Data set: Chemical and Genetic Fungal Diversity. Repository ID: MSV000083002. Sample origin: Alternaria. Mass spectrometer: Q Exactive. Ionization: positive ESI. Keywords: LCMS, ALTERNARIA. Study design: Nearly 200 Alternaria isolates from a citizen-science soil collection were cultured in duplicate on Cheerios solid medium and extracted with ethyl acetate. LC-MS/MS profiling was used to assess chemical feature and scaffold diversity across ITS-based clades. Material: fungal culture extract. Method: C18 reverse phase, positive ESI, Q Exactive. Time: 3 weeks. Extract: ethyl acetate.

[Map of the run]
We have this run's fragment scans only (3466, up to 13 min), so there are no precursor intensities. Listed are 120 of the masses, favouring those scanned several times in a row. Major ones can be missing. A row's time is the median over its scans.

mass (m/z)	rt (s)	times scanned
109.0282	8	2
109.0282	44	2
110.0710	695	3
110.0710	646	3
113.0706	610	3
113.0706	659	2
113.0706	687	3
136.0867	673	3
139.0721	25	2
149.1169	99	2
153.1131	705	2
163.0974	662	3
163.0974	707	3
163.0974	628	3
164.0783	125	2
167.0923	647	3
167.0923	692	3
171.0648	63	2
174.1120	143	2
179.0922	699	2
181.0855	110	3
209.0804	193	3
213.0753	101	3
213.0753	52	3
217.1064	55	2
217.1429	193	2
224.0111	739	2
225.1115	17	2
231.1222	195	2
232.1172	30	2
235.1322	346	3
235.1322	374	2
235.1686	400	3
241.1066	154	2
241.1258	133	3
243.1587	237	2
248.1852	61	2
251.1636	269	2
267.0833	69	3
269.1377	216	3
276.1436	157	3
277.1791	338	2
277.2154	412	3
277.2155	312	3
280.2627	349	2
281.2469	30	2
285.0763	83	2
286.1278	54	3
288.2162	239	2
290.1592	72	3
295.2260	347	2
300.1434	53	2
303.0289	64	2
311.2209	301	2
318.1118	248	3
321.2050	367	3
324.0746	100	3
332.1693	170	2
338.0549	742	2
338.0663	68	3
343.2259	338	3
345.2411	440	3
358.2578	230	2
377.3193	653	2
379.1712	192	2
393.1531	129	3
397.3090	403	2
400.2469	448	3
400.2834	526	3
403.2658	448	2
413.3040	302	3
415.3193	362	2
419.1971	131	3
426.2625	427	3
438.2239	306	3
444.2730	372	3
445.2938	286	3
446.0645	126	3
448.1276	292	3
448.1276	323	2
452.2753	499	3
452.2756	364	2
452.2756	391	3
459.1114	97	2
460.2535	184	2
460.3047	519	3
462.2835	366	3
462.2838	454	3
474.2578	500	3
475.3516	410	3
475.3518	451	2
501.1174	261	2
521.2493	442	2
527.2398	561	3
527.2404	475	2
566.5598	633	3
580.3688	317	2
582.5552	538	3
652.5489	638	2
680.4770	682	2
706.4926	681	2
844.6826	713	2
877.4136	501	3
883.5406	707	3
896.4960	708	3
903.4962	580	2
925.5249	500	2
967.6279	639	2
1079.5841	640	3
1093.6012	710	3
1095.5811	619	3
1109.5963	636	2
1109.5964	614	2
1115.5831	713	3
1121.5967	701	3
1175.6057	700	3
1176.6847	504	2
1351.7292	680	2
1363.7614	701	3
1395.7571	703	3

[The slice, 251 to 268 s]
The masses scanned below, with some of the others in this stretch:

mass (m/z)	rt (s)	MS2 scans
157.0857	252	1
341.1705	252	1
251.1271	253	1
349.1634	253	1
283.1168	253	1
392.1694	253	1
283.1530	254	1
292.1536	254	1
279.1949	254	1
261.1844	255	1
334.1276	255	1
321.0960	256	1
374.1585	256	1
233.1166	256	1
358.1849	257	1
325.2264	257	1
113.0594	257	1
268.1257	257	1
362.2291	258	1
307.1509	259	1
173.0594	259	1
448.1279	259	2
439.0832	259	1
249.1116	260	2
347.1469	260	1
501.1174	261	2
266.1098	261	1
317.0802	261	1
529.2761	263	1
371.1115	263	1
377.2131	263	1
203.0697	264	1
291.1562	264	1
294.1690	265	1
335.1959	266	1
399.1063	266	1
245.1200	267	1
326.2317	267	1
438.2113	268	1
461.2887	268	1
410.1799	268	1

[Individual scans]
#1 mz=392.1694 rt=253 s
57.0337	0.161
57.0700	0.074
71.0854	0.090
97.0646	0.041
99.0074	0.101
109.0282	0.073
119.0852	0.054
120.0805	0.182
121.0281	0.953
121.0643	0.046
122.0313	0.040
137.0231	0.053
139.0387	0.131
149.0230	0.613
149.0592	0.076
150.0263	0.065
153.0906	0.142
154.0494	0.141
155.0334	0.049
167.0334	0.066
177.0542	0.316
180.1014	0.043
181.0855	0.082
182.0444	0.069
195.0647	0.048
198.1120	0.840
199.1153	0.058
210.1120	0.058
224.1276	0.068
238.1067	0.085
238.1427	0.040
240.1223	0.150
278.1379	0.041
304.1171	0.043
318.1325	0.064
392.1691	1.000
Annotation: Likely formula C20H25NO7 ([M+H]+, ion C20H26NO7+).
Fragment ions:
57.0337 C3H5O+
57.0700 C4H9+
71.0854 C5H11+
97.0646 C6H9O+
99.0074 C4H3O3+
109.0282 C6H5O2+
119.0852 C9H11+
120.0805 C8H10N+
121.0281 C7H5O2+
121.0643 C8H9O+
137.0231 C7H5O3+
139.0387 C7H7O3+
149.0230 C8H5O3+
149.0592 C9H9O2+
153.0906 C9H13O2+
154.0494 C7H8NO3+
155.0334 C7H7O4+
167.0334 C8H7O4+
177.0542 C10H9O3+
180.1014 C10H14NO2+
181.0855 C10H13O3+
182.0444 C8H8NO4+
195.0647 C10H11O4+ loss of C10H15NO3
198.1120 C10H16NO3+ loss of C10H10O4
210.1120 C11H16NO3+ loss of C9H10O4
224.1276 C12H18NO3+ loss of C8H8O4
238.1067 C12H16NO4+ loss of C8H10O3
238.1427 C13H20NO3+ loss of C7H6O4
240.1223 C12H18NO4+ loss of C8H8O3
278.1379 C15H20NO4+ loss of C5H6O3
304.1171 C16H18NO5+ loss of C4H8O2
318.1325 C17H20NO5+ loss of C3H6O2
392.1691 precursor

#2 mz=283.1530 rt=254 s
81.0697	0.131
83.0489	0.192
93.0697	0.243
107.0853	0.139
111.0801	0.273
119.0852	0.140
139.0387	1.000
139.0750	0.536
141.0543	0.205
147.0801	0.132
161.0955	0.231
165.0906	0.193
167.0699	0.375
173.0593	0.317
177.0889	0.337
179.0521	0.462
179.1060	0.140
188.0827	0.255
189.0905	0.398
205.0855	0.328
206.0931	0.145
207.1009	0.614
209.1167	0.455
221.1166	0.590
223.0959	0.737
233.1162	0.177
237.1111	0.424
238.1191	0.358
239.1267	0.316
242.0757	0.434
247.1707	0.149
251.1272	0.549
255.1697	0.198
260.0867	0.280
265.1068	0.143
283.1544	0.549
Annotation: Ion formula probably C15H23O5+.
Fragment ions:
81.0697 C6H9+
83.0489 C5H7O+
93.0697 C7H9+ loss of C8H14O5
107.0853 C8H11+ loss of C7H12O5
111.0801 C7H11O+ loss of C8H12O4
119.0852 C9H11+ loss of C6H12O5
139.0387 C7H7O3+ loss of C8H16O2
139.0750 C8H11O2+ loss of C7H12O3
141.0543 C7H9O3+ loss of C8H14O2
147.0801 C10H11O+ loss of C5H12O4
161.0955 C11H13O+ loss of C4H10O4
165.0906 C10H13O2+ loss of C5H10O3
167.0699 C9H11O3+ loss of C6H12O2
179.1060 C11H15O2+ loss of C4H8O3
188.0827 C12H12O2+•
189.0905 C12H13O2+
205.0855 C12H13O3+
206.0931 C12H14O3+•
207.1009 C12H15O3+ loss of C3H8O2
209.1167 C12H17O3+ loss of C3H6O2
221.1166 C13H17O3+ loss of C2H6O2
223.0959 C12H15O4+ loss of C3H8O
233.1162 C14H17O3+
237.1111 C13H17O4+ loss of C2H6O
238.1191 C13H18O4+•
239.1267 C13H19O4+ loss of C2H4O
251.1272 C14H19O4+ loss of CH4O
283.1544 precursor

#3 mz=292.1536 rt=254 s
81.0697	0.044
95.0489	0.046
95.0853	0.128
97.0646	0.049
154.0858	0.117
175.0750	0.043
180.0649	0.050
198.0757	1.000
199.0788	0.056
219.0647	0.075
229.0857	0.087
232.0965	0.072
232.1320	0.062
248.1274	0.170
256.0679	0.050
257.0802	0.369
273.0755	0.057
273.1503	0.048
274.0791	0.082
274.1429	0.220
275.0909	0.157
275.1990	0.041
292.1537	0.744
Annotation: Likely formula C16H21NO4 ([M+H]+, ion C16H22NO4+).
Fragment ions:
81.0697 C6H9+
95.0489 C6H7O+ loss of C10H15NO3
95.0853 C7H11+ loss of C9H11NO4
97.0646 C6H9O+ loss of C10H13NO3
154.0858 C8H12NO2+ loss of C8H10O2
175.0750 C11H11O2+ loss of C5H11NO2
180.0649 C9H10NO3+ loss of C7H12O
198.0757 C9H12NO4+ loss of C7H10
219.0647 C12H11O4+ loss of C4H11N
229.0857 C14H13O3+
232.0965 C13H14NO3+ loss of C3H8O
232.1320 C14H18NO2+ loss of C2H4O2
248.1274 C14H18NO3+ loss of C2H4O
274.1429 C16H20NO3+ loss of H2O
292.1537 precursor

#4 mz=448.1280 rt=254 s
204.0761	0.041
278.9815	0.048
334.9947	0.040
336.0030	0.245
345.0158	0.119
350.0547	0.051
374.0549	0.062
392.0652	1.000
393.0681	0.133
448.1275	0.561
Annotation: Reads as metal adduct ion.

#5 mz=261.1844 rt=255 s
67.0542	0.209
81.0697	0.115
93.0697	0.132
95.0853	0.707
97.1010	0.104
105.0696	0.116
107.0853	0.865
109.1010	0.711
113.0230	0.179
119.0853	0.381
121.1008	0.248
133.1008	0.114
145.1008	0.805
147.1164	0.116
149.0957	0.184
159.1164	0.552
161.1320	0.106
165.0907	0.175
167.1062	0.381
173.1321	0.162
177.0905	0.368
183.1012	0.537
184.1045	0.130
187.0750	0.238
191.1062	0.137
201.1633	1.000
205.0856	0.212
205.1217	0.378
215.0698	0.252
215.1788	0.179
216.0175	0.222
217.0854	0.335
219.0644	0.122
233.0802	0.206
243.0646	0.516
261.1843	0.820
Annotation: Ion formula C17H25O2+; adduct and structure open. A better scan would help confirm this.
Fragment ions:
67.0542 C5H7+ loss of C12H18O2
81.0697 C6H9+ loss of C11H16O2
93.0697 C7H9+ loss of C10H16O2
95.0853 C7H11+ loss of C10H14O2
97.1010 C7H13+ loss of C10H12O2
105.0696 C8H9+ loss of C9H16O2
107.0853 C8H11+ loss of C9H14O2
109.1010 C8H13+ loss of C9H12O2
119.0853 C9H11+ loss of C8H14O2
121.1008 C9H13+ loss of C8H12O2
133.1008 C10H13+ loss of C7H12O2
145.1008 C11H13+ loss of C6H12O2
147.1164 C11H15+ loss of C6H10O2
149.0957 C10H13O+ loss of C7H12O
159.1164 C12H15+ loss of C5H10O2
161.1320 C12H17+ loss of C5H8O2
165.0907 C10H13O2+ loss of C7H12
167.1062 C10H15O2+ loss of C7H10
173.1321 C13H17+ loss of C4H8O2
177.0905 C11H13O2+ loss of C6H12
191.1062 C12H15O2+ loss of C5H10
201.1633 C15H21+ loss of C2H4O2
205.1217 C13H17O2+ loss of C4H8
215.1788 C16H23+ loss of CH2O2
261.1843 precursor

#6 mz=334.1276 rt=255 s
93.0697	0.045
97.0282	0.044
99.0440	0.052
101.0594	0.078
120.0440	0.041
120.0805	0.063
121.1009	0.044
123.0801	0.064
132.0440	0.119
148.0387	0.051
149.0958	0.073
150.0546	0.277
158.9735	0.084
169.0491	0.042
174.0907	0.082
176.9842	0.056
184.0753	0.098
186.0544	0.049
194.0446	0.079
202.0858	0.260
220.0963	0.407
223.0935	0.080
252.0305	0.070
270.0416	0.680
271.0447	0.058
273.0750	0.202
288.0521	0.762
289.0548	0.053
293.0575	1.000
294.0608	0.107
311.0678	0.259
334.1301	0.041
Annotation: Likely formula C17H19NO6 ([M+H]+, ion C17H20NO6+). Much of the strong signal is not assigned to this ion.

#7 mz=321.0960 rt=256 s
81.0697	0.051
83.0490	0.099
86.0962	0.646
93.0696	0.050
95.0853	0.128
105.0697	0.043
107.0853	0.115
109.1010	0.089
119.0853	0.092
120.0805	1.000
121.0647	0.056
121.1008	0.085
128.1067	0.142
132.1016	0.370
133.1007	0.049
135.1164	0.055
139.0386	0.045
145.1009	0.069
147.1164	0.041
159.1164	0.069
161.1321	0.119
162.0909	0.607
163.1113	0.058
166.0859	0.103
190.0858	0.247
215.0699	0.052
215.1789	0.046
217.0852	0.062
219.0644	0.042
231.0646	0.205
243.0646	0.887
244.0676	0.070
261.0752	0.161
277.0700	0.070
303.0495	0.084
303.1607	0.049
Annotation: Precursor loses C2H4O2 to 261.0752. Small ions: 163.1113 C11H15O+, 159.1164 C12H15+, 145.1009 C11H13+, 135.1164 C10H15+, 132.1016 C6H14NO2+, 128.1067 C7H14NO+, 121.1008 C9H13+, 121.0647 C8H9O+, 120.0805 C8H10N+, 119.0853 C9H11+, 109.1010 C8H13+, 107.0853 C8H11+, 95.0853 C7H11+, 86.0962 C5H12N+, 83.0490 C5H7O+, 81.0697 C6H9+. Commonly read as 120.0805 (phenylalanine immonium), 86.0962 (leucine or isoleucine immonium), though other structures fit.

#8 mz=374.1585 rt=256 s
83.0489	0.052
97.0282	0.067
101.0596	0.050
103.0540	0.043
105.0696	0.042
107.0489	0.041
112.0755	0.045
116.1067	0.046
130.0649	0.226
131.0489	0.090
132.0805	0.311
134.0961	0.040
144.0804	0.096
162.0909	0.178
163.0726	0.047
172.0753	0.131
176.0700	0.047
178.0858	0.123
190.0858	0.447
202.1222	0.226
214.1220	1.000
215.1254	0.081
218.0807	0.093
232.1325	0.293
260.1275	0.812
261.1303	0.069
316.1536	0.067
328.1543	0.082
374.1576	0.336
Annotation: Ion formula C20H24NO6+; adduct and structure open.
Fragment ions:
83.0489 C5H7O+
97.0282 C5H5O2+
101.0596 C5H9O2+
103.0540 C8H7+
105.0696 C8H9+
107.0489 C7H7O+
112.0755 C6H10NO+
116.1067 C6H14NO+
130.0649 C9H8N+
131.0489 C9H7O+
132.0805 C9H10N+
134.0961 C9H12N+
144.0804 C10H10N+
162.0909 C10H12NO+
172.0753 C11H10NO+
176.0700 C10H10NO2+ loss of C10H14O4
178.0858 C10H12NO2+ loss of C10H12O4
190.0858 C11H12NO2+ loss of C9H12O4
202.1222 C13H16NO+ loss of C7H8O5
214.1220 C14H16NO+ loss of C6H8O5
218.0807 C12H12NO3+ loss of C8H12O3
232.1325 C14H18NO2+ loss of C6H6O4
260.1275 C15H18NO3+ loss of C5H6O3
316.1536 C18H22NO4+ loss of C2H2O2
328.1543 C19H22NO4+ loss of CH2O2
374.1576 precursor

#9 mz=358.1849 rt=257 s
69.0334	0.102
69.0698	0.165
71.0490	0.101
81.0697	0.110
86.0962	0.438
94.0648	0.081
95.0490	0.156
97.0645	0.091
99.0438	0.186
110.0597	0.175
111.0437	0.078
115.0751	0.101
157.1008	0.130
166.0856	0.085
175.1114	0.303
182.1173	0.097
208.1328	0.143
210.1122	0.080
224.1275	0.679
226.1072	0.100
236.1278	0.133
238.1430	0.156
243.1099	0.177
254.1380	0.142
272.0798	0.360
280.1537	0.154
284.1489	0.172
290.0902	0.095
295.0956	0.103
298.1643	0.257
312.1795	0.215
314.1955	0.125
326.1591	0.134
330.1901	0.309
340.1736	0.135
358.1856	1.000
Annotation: Ion formula C17H28NO7+; adduct and structure open.
Fragment ions:
69.0334 C4H5O+
69.0698 C5H9+
71.0490 C4H7O+
81.0697 C6H9+
86.0962 C5H12N+
94.0648 C6H8N+
95.0490 C6H7O+
97.0645 C6H9O+
99.0438 C5H7O2+
110.0597 C6H8NO+
111.0437 C6H7O2+
115.0751 C6H11O2+
157.1008 C12H13+
166.0856 C9H12NO2+ loss of C8H16O5
175.1114 C12H15O+ loss of C5H13NO6
182.1173 C10H16NO2+ loss of C7H12O5
208.1328 C12H18NO2+ loss of C5H10O5
210.1122 C11H16NO3+ loss of C6H12O4
224.1275 C12H18NO3+ loss of C5H10O4
226.1072 C11H16NO4+ loss of C6H12O3
236.1278 C13H18NO3+ loss of C4H10O4
238.1430 C13H20NO3+ loss of C4H8O4
243.1099 C11H17NO5+•
254.1380 C13H20NO4+ loss of C4H8O3
280.1537 C15H22NO4+ loss of C2H6O3
284.1489 C14H22NO5+ loss of C3H6O2
298.1643 C15H24NO5+ loss of C2H4O2
312.1795 C16H26NO5+ loss of CH2O2
314.1955 C16H28NO5+ loss of CO2
326.1591 C16H24NO6+ loss of CH4O
330.1901 C16H28NO6+ loss of CO
340.1736 C17H26NO6+ loss of H2O
358.1856 precursor

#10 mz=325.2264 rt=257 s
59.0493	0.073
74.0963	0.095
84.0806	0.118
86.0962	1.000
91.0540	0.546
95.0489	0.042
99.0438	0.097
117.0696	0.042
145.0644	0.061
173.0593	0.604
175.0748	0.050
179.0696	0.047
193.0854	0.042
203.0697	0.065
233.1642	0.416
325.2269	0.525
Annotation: Likely Denatonium, CC[N+](CC)(CC(=O)Nc1c(C)cccc1C)Cc1ccccc1 (C21H29N2O, [M]+).
Fragment ions:
59.0493 C3H7O+
74.0963 C4H12N+
84.0806 C5H10N+
86.0962 C5H12N+
91.0540 C7H7+ benzyl/tropylium
95.0489 C6H7O+
117.0696 C9H9+
145.0644 C10H9O+ loss of C11H20N2
233.1642 C14H21N2O+ loss of C7H8
325.2269 precursor
Candidates for C21H29N2O [M]+, with the chance of each:
Denatonium, CC[N+](CC)(CC(=O)Nc1c(C)cccc1C)Cc1ccccc1, p=0.85
other, p=0.15

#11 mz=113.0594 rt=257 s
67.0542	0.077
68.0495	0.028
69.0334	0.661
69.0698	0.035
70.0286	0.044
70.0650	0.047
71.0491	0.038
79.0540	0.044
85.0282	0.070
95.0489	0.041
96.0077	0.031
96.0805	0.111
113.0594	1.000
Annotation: Tentatively (Hydroxyethyl)methacrylate, C=C(C)C(=O)OCCO (C6H10O3, [M+H-H2O]+).
Fragment ions:
67.0542 C5H7+ loss of CH2O2
69.0334 C4H5O+ loss of C2H4O
69.0698 C5H9+ loss of CO2
71.0491 C4H7O+ loss of C2H2O
85.0282 C4H5O2+ loss of C2H4
95.0489 C6H7O+ loss of H2O
113.0594 precursor
Candidates for C6H10O3 [M+H-H2O]+, with the chance of each:
(Hydroxyethyl)methacrylate, C=C(C)C(=O)OCCO, p=0.66
other, p=0.34

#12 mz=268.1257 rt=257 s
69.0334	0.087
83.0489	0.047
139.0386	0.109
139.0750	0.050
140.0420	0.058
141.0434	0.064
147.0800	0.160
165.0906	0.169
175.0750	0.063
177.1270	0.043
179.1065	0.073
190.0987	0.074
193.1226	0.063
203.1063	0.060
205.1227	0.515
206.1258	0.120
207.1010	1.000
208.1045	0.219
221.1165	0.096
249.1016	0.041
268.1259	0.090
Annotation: Small ions: 69.0334 C4H5O+.

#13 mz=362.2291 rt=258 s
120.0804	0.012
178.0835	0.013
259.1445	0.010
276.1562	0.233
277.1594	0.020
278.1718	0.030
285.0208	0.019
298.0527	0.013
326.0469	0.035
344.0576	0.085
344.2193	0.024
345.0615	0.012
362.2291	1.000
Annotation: Likely formula C19H33NO4 ([M+Na]+, ion C19H33NNaO4+). A better scan would help confirm this.
Fragment ions:
120.0804 C8H10N+
178.0835 C8H13NNaO2+ loss of C11H20O2
276.1562 C14H23NNaO3+ loss of C5H10O
278.1718 C14H25NNaO3+ loss of C5H8O
344.2193 C19H31NNaO3+ loss of H2O
362.2291 precursor

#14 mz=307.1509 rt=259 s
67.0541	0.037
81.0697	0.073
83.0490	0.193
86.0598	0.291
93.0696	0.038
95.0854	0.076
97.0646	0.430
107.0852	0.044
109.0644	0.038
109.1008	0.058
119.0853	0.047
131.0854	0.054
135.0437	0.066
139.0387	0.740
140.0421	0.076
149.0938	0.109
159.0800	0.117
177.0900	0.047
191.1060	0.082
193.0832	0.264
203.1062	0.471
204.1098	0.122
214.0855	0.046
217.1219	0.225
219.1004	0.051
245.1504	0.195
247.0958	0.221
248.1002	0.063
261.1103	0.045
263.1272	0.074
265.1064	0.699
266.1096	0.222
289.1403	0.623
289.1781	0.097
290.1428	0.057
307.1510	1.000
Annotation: Ion formula probably C15H24NaO5+. This ion alone may not settle the call.
Fragment ions:
67.0541 C5H7+
81.0697 C6H9+
83.0490 C5H7O+
93.0696 C7H9+
95.0854 C7H11+
97.0646 C6H9O+
107.0852 C8H11+
109.0644 C7H9O+ loss of C8H15NaO4
109.1008 C8H13+ loss of C7H11NaO5
119.0853 C9H11+ loss of C6H13NaO5
131.0854 C10H11+
135.0437 C8H7O2+
139.0387 C7H7O3+ loss of C8H17NaO2
149.0938 C8H14NaO+ loss of C7H10O4
159.0800 C11H11O+
177.0900 C11H13O2+
191.1060 C12H15O2+
193.0832 C9H14NaO3+ loss of C6H10O2
203.1062 C13H15O2+
217.1219 C14H17O2+
219.1004 C13H15O3+
245.1504 C14H22NaO2+ loss of CH2O3
289.1403 C15H22NaO4+ loss of H2O
307.1510 precursor

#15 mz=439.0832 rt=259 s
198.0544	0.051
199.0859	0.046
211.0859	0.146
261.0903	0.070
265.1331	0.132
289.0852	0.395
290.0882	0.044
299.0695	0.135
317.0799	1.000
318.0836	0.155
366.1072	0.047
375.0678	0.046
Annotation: Ion formula probably C23H19O7S+.
Fragment ions:
261.0903 C18H13O2+ loss of C5H6O5S
289.0852 C19H13O3+ loss of C4H6O4S
299.0695 C20H11O3+ loss of C3H8O4S
317.0799 C20H13O4+ loss of C3H6O3S
375.0678 C22H15O4S+ loss of CH2O2 + H2O

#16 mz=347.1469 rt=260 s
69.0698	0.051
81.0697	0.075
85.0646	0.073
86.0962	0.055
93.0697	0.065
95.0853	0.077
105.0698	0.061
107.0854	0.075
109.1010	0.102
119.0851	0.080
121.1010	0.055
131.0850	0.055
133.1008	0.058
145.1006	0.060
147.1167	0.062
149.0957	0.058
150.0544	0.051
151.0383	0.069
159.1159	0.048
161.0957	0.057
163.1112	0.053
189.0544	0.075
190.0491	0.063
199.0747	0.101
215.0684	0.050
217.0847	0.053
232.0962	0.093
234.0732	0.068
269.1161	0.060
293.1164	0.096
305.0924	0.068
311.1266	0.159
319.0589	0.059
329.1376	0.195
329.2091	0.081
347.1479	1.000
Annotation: Precursor loses H2O to 329.1376, 2 H2O to 311.1266, 3 H2O to 293.1164. Small ions: 163.1112 C11H15O+, 159.1159 C12H15+, 149.0957 C10H13O+, 147.1167 C11H15+, 145.1006 C11H13+, 133.1008 C10H13+, 131.0850 C10H11+, 121.1010 C9H13+, 119.0851 C9H11+, 109.1010 C8H13+, 107.0854 C8H11+, 105.0698 C8H9+, 95.0853 C7H11+, 93.0697 C7H9+, 86.0962 C5H12N+, 85.0646 C5H9O+, 81.0697 C6H9+, 69.0698 C5H9+. Commonly read as 86.0962 (leucine or isoleucine immonium), though other structures fit.

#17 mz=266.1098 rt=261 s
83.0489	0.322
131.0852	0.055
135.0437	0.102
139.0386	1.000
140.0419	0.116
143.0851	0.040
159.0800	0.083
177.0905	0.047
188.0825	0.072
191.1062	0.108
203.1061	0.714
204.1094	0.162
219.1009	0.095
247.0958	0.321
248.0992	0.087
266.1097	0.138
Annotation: Ion formula probably C14H17O5+. The selected precursor is its M+1 isotope peak.

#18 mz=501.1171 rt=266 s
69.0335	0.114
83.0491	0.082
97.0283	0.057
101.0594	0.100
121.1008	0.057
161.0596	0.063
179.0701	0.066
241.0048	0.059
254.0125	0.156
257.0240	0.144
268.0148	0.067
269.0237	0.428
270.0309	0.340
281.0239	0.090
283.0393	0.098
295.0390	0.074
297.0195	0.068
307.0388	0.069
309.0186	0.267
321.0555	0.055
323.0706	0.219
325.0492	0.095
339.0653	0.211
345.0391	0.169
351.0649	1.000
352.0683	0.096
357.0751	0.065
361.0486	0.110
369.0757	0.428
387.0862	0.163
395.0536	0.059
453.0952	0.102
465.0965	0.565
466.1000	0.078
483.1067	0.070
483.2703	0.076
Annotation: Precursor loses 2 H2O to 465.0965, C5H8O4 to 369.0757, C6H10O5 to 339.0653. Small ions: 121.1008 C9H13+, 101.0594 C5H9O2+, 97.0283 C5H5O2+, 83.0491 C5H7O+, 69.0335 C4H5O+.

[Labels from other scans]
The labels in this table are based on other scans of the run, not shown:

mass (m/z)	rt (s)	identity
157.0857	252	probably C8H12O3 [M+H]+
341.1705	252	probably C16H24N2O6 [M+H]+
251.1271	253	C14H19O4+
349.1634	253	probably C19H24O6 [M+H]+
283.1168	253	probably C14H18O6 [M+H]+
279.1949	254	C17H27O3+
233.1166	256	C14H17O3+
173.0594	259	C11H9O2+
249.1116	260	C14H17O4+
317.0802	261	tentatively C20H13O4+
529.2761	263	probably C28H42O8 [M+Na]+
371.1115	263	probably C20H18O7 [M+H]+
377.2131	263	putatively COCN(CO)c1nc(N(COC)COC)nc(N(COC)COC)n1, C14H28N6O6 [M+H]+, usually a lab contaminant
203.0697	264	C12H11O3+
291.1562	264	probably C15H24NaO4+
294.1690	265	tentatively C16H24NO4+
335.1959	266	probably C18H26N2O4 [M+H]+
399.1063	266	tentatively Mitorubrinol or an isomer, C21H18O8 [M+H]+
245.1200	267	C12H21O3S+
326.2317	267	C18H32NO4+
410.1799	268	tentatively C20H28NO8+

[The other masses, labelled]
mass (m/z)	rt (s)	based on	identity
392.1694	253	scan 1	probably C20H25NO7 [M+H]+
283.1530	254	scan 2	tentatively C15H23O5+
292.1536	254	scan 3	probably C16H21NO4 [M+H]+
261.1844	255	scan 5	probably C17H25O2+
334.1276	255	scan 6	probably C17H19NO6 [M+H]+ (the spectrum may be mixed)
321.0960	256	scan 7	unlabelled
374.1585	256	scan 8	C20H24NO6+
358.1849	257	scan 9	C17H28NO7+
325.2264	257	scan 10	likely Denatonium, C21H29N2O [M]+, usually a lab contaminant
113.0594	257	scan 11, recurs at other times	tentatively (Hydroxyethyl)methacrylate, C6H10O3 [M+H-H2O]+, usually a lab contaminant (perhaps background, or a peak's tail)
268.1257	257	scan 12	unlabelled
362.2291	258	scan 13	probably C19H33NO4 [M+Na]+
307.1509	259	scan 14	tentatively C15H24NaO5+
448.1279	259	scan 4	probably a metal adduct ion
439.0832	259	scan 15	tentatively C23H19O7S+
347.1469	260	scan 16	unlabelled
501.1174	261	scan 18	unlabelled
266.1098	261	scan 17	perhaps an isotope peak of C14H17O5+
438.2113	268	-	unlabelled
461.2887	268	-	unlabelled